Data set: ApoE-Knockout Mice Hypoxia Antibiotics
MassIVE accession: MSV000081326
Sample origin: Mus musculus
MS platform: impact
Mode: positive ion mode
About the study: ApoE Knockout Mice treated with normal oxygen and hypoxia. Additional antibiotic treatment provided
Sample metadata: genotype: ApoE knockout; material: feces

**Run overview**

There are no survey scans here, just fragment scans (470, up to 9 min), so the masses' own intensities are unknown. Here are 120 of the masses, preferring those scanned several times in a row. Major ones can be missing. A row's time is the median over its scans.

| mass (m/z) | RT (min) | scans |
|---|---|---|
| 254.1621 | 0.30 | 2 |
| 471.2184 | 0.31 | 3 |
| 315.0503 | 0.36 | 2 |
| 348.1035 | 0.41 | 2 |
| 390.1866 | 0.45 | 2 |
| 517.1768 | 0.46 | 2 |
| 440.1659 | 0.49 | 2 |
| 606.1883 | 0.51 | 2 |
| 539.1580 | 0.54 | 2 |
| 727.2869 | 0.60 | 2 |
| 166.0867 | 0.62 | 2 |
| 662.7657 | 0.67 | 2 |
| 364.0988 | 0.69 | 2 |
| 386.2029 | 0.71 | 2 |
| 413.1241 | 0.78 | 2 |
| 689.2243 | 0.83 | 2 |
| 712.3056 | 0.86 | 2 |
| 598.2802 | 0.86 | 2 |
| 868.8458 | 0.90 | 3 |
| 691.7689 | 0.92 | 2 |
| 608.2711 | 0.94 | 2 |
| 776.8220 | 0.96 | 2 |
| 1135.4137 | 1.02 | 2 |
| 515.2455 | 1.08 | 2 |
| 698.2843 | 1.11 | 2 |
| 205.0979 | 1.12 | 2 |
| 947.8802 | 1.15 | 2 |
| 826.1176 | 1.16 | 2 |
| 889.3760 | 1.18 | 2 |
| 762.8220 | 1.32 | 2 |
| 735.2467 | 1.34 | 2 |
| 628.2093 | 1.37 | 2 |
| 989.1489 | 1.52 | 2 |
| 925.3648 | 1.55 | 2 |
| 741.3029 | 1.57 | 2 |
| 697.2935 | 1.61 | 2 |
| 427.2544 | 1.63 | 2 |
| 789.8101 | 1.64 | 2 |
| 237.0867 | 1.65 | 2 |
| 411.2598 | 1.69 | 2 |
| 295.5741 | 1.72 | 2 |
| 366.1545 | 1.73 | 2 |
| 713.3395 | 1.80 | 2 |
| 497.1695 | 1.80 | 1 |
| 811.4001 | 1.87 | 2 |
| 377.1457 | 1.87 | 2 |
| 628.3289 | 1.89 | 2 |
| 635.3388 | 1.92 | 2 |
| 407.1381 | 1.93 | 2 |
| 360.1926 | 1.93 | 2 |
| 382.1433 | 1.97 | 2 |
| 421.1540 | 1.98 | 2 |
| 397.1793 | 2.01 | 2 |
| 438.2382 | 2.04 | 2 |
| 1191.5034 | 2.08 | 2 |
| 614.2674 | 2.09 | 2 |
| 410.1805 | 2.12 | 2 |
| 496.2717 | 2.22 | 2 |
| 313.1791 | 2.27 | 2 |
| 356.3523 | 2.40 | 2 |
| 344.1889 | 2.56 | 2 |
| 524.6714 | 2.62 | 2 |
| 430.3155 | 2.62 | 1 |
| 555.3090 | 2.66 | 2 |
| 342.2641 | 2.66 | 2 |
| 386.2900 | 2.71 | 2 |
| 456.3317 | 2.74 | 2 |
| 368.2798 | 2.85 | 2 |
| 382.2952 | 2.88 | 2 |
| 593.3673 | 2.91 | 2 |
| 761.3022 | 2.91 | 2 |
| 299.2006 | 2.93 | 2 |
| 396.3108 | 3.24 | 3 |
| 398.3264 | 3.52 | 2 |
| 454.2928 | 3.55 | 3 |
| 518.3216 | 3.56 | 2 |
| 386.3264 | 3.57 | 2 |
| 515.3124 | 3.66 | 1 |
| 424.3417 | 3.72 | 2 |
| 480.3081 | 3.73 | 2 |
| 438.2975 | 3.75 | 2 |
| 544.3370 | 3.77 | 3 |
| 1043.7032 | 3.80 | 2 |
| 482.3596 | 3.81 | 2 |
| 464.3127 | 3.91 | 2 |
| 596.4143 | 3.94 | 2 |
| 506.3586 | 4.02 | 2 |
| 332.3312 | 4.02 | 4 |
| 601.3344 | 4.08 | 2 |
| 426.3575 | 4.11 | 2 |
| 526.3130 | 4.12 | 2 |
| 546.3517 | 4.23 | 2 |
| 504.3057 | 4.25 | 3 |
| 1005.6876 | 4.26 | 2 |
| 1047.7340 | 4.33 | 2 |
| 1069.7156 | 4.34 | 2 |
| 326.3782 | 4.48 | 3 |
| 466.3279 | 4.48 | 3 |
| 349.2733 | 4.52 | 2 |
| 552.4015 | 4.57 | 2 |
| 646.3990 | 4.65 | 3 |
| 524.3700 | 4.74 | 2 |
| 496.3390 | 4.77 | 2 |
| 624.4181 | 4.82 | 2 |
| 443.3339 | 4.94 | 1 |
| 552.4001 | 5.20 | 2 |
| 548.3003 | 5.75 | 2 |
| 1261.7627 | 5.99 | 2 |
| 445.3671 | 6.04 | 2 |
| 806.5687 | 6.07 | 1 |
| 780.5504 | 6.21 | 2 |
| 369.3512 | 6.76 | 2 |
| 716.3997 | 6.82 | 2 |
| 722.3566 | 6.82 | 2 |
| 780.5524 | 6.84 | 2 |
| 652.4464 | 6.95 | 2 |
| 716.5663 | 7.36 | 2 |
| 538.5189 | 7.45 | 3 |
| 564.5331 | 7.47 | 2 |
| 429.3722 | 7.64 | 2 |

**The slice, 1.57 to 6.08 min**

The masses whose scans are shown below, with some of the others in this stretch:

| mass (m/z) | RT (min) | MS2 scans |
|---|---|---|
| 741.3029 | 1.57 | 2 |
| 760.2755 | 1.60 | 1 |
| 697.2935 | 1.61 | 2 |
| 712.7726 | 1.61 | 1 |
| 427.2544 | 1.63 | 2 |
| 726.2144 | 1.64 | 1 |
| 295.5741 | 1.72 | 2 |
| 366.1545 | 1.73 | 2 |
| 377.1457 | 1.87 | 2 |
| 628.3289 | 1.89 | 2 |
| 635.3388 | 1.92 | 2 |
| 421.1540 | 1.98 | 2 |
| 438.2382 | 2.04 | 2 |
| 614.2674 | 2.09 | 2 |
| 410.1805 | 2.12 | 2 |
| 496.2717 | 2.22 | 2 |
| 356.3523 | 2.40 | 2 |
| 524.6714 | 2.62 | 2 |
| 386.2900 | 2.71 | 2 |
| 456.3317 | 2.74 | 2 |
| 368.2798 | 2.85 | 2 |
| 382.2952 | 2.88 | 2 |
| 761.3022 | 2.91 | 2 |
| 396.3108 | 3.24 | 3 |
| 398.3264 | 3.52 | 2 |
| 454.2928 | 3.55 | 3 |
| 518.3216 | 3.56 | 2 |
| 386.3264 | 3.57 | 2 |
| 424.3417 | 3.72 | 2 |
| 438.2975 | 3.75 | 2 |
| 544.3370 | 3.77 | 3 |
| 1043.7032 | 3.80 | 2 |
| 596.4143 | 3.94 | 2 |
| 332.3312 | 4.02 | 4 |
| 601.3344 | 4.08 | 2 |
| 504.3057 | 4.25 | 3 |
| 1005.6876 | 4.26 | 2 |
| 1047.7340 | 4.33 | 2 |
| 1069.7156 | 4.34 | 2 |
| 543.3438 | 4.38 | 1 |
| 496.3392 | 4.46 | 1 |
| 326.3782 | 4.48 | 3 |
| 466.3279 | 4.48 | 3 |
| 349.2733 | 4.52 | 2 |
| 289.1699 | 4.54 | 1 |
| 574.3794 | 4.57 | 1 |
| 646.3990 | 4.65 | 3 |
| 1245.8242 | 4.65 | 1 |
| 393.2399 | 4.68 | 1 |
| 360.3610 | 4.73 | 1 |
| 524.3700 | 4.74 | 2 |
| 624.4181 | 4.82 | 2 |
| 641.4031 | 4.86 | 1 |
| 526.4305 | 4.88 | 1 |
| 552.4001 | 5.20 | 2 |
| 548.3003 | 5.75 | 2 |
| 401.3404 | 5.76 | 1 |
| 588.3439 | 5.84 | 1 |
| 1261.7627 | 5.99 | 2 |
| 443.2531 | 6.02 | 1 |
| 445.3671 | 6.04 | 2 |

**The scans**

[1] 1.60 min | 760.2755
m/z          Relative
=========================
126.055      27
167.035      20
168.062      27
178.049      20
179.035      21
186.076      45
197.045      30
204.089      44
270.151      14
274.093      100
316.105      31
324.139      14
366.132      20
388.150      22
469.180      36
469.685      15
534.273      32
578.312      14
No formula scored well. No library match.

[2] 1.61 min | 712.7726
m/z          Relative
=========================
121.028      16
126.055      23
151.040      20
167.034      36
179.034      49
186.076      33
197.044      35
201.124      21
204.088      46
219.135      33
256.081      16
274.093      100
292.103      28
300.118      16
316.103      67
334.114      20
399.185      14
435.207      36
Fragments with one fitting formula: 126.055 C6H8NO2+. No formula scored well. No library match.

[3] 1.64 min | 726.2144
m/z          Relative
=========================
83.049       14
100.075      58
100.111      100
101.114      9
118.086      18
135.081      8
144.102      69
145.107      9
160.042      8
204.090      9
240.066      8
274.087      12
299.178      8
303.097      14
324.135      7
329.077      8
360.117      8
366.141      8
Fragments with one fitting formula: 144.102 C7H14NO2+, 135.081 C9H11O+, 118.086 C5H12NO2+, 100.111 C6H14N+, 83.049 C5H7O+. No formula scored well. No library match.

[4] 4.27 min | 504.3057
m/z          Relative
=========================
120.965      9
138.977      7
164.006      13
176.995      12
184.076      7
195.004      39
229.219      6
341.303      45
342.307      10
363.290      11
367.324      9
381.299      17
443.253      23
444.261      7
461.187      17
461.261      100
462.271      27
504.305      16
Composition C23H48NNaO7P+; not identified further.

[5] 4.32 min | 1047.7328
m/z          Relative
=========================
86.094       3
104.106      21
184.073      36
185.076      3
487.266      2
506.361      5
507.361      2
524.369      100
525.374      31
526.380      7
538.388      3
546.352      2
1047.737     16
Composition C52H109N2O14P2+; not identified further. Much of the strong signal is not assigned to this ion.

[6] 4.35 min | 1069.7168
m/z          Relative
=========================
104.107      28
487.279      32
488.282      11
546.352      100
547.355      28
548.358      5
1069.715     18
Composition C52H108N2NaO14P2+; not identified further. Much of the strong signal is not assigned to this ion.

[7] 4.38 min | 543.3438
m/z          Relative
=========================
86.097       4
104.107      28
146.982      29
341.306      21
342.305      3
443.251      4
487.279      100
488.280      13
Tentative composition C27H53NaO7P+. Another ion of the same compound would help confirm this.
Peak formulas, by exact mass:
  487.279 C23H45NaO7P+
  443.251 C21H41NaO6P+
  341.306 C21H41O3+
  146.982 C2H5NaO4P+

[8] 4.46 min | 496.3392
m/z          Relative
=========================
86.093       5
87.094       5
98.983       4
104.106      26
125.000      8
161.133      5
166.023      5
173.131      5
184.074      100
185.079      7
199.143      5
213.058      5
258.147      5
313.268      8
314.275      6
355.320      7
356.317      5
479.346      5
Composition C24H51NO7P+; not identified further. This scan alone may not settle the call.

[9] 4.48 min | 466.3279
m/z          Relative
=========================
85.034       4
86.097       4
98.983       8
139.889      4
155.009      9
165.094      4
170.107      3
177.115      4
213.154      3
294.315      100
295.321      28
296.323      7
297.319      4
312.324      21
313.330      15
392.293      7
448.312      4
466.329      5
Probably LPE O-18:1, C23H48NO6P, as [M+H]+. This scan alone may not settle the call.
Peak formulas, by exact mass:
  466.329 C23H49NO6P+ precursor
  392.293 C20H43NO4P+
  312.324 C20H42NO+
  294.315 C20H40N+
  86.097 C5H12N+

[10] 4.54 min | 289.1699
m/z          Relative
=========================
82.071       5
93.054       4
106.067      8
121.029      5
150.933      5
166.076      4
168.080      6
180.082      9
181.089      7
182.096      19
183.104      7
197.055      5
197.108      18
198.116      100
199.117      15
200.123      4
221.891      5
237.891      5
Formula candidates: C20H21N2+, score 0.71. The first would be C20H20N2 as [M+H]+. Assuming C20H21N2+: fragments: 182.096 C13H12N+, 180.082 C13H10N+, 168.080 C12H10N+. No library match.

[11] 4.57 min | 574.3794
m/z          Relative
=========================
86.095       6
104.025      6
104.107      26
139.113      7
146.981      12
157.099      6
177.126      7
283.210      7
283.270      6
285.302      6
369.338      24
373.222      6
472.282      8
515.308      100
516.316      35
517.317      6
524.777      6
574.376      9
Fragments with one fitting formula: 104.107 C5H14NO+. Possible markers: 104.107 (choline). No formula scored well. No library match.

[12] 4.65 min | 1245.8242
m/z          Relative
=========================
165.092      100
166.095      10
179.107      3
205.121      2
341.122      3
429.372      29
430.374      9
Ion C70H117O18+, likely [2M+H]+ of C35H58O9; structure open. Another ion of the same compound would help confirm this.
Peak formulas, by exact mass:
  429.372 C29H49O2+
  165.092 C10H13O2+

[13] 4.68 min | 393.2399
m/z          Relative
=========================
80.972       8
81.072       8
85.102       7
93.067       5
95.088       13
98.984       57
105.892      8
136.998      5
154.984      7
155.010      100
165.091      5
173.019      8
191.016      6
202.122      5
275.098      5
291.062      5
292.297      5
Tentative composition C19H38O6P+. This scan alone may not settle the call.
Peak formulas, by exact mass:
  165.091 C10H13O2+
  155.010 C3H8O5P+
  98.984 H4O4P+
  85.102 C6H13+

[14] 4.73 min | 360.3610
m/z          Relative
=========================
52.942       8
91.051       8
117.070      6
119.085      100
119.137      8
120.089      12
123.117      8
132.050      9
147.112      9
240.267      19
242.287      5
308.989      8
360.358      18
Composition C25H46N+; not identified further. Likely class: Benzene and substituted derivatives. This scan alone may not settle the call.
Peak formulas, by exact mass:
  360.358 C25H46N+ precursor
  123.117 C9H15+
  119.085 C9H11+
  117.070 C9H9+

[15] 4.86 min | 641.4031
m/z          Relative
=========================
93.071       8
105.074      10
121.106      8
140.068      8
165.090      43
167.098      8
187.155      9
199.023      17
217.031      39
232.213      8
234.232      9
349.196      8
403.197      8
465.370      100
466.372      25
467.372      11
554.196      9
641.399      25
Tentative composition C36H58NaO8+.
Peak formulas, by exact mass:
  641.399 C36H58NaO8+ precursor
  465.370 C30H50NaO2+
  349.196 C27H25+
  217.031 C6H10NaO7+
  199.023 C8H7O6+
  165.090 C10H13O2+

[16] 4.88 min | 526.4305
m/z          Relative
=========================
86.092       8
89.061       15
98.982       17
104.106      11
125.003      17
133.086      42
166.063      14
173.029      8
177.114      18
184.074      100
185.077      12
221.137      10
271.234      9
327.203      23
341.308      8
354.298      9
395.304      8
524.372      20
Fragments with one fitting formula: 133.086 C6H13O3+, 104.106 C5H14NO+. Possible markers: 133.086 (polyethylene glycol unit). No formula scored well. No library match.

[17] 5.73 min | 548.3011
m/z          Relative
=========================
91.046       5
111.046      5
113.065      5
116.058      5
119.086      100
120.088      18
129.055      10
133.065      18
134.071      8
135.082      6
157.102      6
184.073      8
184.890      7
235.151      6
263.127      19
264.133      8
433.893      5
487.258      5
Fragments with one fitting formula: 157.102 C12H13+, 134.071 C7H8N3+, 129.055 C6H9O3+, 119.086 C9H11+. No formula scored well. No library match.

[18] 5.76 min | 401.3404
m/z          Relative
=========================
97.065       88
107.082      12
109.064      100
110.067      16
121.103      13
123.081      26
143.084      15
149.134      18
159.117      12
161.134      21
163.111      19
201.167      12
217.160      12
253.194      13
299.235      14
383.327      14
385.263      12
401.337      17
Composition C27H45O2+; not identified further. Likely class: Steroids and steroid derivatives. This scan alone may not settle the call.
Peak formulas, by exact mass:
  401.337 C27H45O2+ precursor
  163.111 C11H15O+
  159.117 C12H15+
  123.081 C8H11O+
  109.064 C7H9O+
  97.065 C6H9O+
Structure candidates for C27H44O2 [M+H]+, most likely first:
  0.20 7-alpha-hydroxy-4-cholesten-3-one, CC(C)CCCC(C)C1CCC2C3C(O)CC4=CC(=O)CCC4(C)C3CCC12C
  0.10 alfacalcidol, C=C1C(=CC=C2CCCC3(C)C2CCC3C(C)CCCC(C)C)CC(O)CC1O
  0.07 3-oxocholest-4-en-26-ol, CC(CO)CCCC(C)C1CCC2C3CCC4=CC(=O)CCC4(C)C3CCC12C
  0.05 CC(C)CCC(O)C(C)C1CCC2C3CCC4=CC(=O)CCC4(C)C3CCC12C
  0.05 CC(C)CCCC(C)C1CCC2C3CC(O)C4=CC(=O)CCC4(C)C3CCC12C
  0.53 something else

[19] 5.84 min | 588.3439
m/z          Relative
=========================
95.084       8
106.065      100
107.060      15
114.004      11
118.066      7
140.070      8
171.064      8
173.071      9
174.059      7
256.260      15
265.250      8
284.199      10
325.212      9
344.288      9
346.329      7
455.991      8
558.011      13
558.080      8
Fragments with one fitting formula: 140.070 C7H10NO2+, 107.060 C6H7N2+, 106.065 C7H8N+. No formula scored well. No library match.

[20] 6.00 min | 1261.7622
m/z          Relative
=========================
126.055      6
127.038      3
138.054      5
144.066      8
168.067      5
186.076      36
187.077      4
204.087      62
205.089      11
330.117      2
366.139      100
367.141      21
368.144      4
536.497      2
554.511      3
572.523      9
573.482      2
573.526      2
Fragments with one fitting formula: 144.066 C6H10NO3+, 126.055 C6H8NO2+. No formula scored well. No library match.

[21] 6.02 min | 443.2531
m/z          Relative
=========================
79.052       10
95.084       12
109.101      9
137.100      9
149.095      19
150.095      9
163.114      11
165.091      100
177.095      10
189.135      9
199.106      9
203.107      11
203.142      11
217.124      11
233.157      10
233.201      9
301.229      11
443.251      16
Tentative composition C25H35N2O5+.
Peak formulas, by exact mass:
  443.251 C25H35N2O5+ precursor
  233.201 C15H25N2+
  203.142 C14H19O+
  203.107 C13H15O2+
  165.091 C10H13O2+
  109.101 C8H13+

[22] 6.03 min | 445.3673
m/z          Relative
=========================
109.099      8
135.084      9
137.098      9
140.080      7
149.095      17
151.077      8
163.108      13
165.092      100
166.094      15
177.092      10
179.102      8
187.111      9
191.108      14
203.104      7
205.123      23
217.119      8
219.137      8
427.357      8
Composition C29H49O3+; not identified further. This scan alone may not settle the call.
Peak formulas, by exact mass:
  427.357 C29H47O2+
  205.123 C13H17O2+
  187.111 C13H15O+
  177.092 C11H13O2+
  165.092 C10H13O2+

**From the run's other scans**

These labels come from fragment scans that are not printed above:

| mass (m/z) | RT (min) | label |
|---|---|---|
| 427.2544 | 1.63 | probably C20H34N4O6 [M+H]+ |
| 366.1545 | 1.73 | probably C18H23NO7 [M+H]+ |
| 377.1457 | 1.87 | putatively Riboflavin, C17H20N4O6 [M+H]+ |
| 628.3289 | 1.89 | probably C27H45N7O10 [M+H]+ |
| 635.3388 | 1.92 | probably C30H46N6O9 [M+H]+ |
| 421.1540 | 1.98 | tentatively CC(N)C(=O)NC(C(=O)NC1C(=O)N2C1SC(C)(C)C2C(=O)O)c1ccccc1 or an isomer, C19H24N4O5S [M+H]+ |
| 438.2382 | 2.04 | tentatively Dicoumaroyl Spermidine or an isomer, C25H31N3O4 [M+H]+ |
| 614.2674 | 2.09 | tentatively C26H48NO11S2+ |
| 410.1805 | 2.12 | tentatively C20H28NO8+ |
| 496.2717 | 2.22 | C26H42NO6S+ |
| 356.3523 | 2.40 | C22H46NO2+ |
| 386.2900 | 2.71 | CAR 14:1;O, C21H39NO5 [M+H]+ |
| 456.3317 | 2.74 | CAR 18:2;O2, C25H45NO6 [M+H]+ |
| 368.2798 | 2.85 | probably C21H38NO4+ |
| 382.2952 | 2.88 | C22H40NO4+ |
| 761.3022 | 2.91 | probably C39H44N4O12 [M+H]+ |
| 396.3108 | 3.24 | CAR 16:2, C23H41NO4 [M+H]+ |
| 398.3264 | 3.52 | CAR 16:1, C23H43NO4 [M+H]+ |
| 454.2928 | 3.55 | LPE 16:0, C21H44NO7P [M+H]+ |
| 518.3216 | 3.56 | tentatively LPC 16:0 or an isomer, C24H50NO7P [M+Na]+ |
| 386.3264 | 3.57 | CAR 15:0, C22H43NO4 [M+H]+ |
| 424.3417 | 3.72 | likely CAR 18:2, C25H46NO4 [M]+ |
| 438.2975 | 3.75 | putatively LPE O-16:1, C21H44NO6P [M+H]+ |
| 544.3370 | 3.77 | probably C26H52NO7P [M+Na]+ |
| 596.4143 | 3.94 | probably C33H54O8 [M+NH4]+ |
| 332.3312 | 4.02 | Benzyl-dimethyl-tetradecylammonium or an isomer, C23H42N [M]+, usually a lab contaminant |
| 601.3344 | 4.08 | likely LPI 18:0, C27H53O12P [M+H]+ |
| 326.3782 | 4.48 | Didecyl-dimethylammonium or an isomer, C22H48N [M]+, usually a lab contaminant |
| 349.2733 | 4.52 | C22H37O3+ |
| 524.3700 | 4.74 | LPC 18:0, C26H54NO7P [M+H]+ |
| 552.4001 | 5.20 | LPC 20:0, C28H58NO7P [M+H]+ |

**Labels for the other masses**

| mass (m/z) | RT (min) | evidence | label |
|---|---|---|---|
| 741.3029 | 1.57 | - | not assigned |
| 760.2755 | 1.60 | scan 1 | not assigned |
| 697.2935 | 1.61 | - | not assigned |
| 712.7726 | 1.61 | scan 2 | not assigned |
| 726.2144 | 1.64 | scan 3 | not assigned |
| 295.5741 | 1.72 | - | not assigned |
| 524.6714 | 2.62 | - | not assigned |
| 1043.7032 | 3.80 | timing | probably [2M+H]+ of the molecule that gives 544.3370 (C26H52NO7P) |
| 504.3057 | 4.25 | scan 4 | probably C23H48NNaO7P+ |
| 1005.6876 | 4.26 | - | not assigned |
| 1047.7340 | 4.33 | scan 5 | probably C52H109N2O14P2+ (the spectrum may be mixed) |
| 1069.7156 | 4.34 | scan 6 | probably C52H108N2NaO14P2+ (the spectrum may be mixed) |
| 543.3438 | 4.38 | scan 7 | tentatively C27H53NaO7P+ |
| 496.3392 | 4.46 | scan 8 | probably C24H51NO7P+ |
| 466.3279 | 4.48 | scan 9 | likely LPE O-18:1, C23H48NO6P [M+H]+ |
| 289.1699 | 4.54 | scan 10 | not assigned |
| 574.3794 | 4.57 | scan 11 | not assigned |
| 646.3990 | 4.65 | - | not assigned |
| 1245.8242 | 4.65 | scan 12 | probably C35H58O9 [2M+H]+ |
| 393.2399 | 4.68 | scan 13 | tentatively C19H38O6P+ |
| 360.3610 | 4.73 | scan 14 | probably C25H46N+ |
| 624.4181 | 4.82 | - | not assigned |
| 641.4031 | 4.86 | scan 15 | tentatively C36H58NaO8+ |
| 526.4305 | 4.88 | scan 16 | not assigned |
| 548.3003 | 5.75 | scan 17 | not assigned |
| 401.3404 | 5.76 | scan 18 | probably C27H45O2+ |
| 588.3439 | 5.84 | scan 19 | not assigned |
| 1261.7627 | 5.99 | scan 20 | not assigned |
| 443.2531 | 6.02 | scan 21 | tentatively C25H35N2O5+ |
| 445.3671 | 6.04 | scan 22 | probably C29H49O3+ |

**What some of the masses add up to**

- At 3.77 min, 2 masses probably come from one molecule, C26H52NO7P: 544.3370 [M+Na]+ and 1043.7032 [2M+H]+.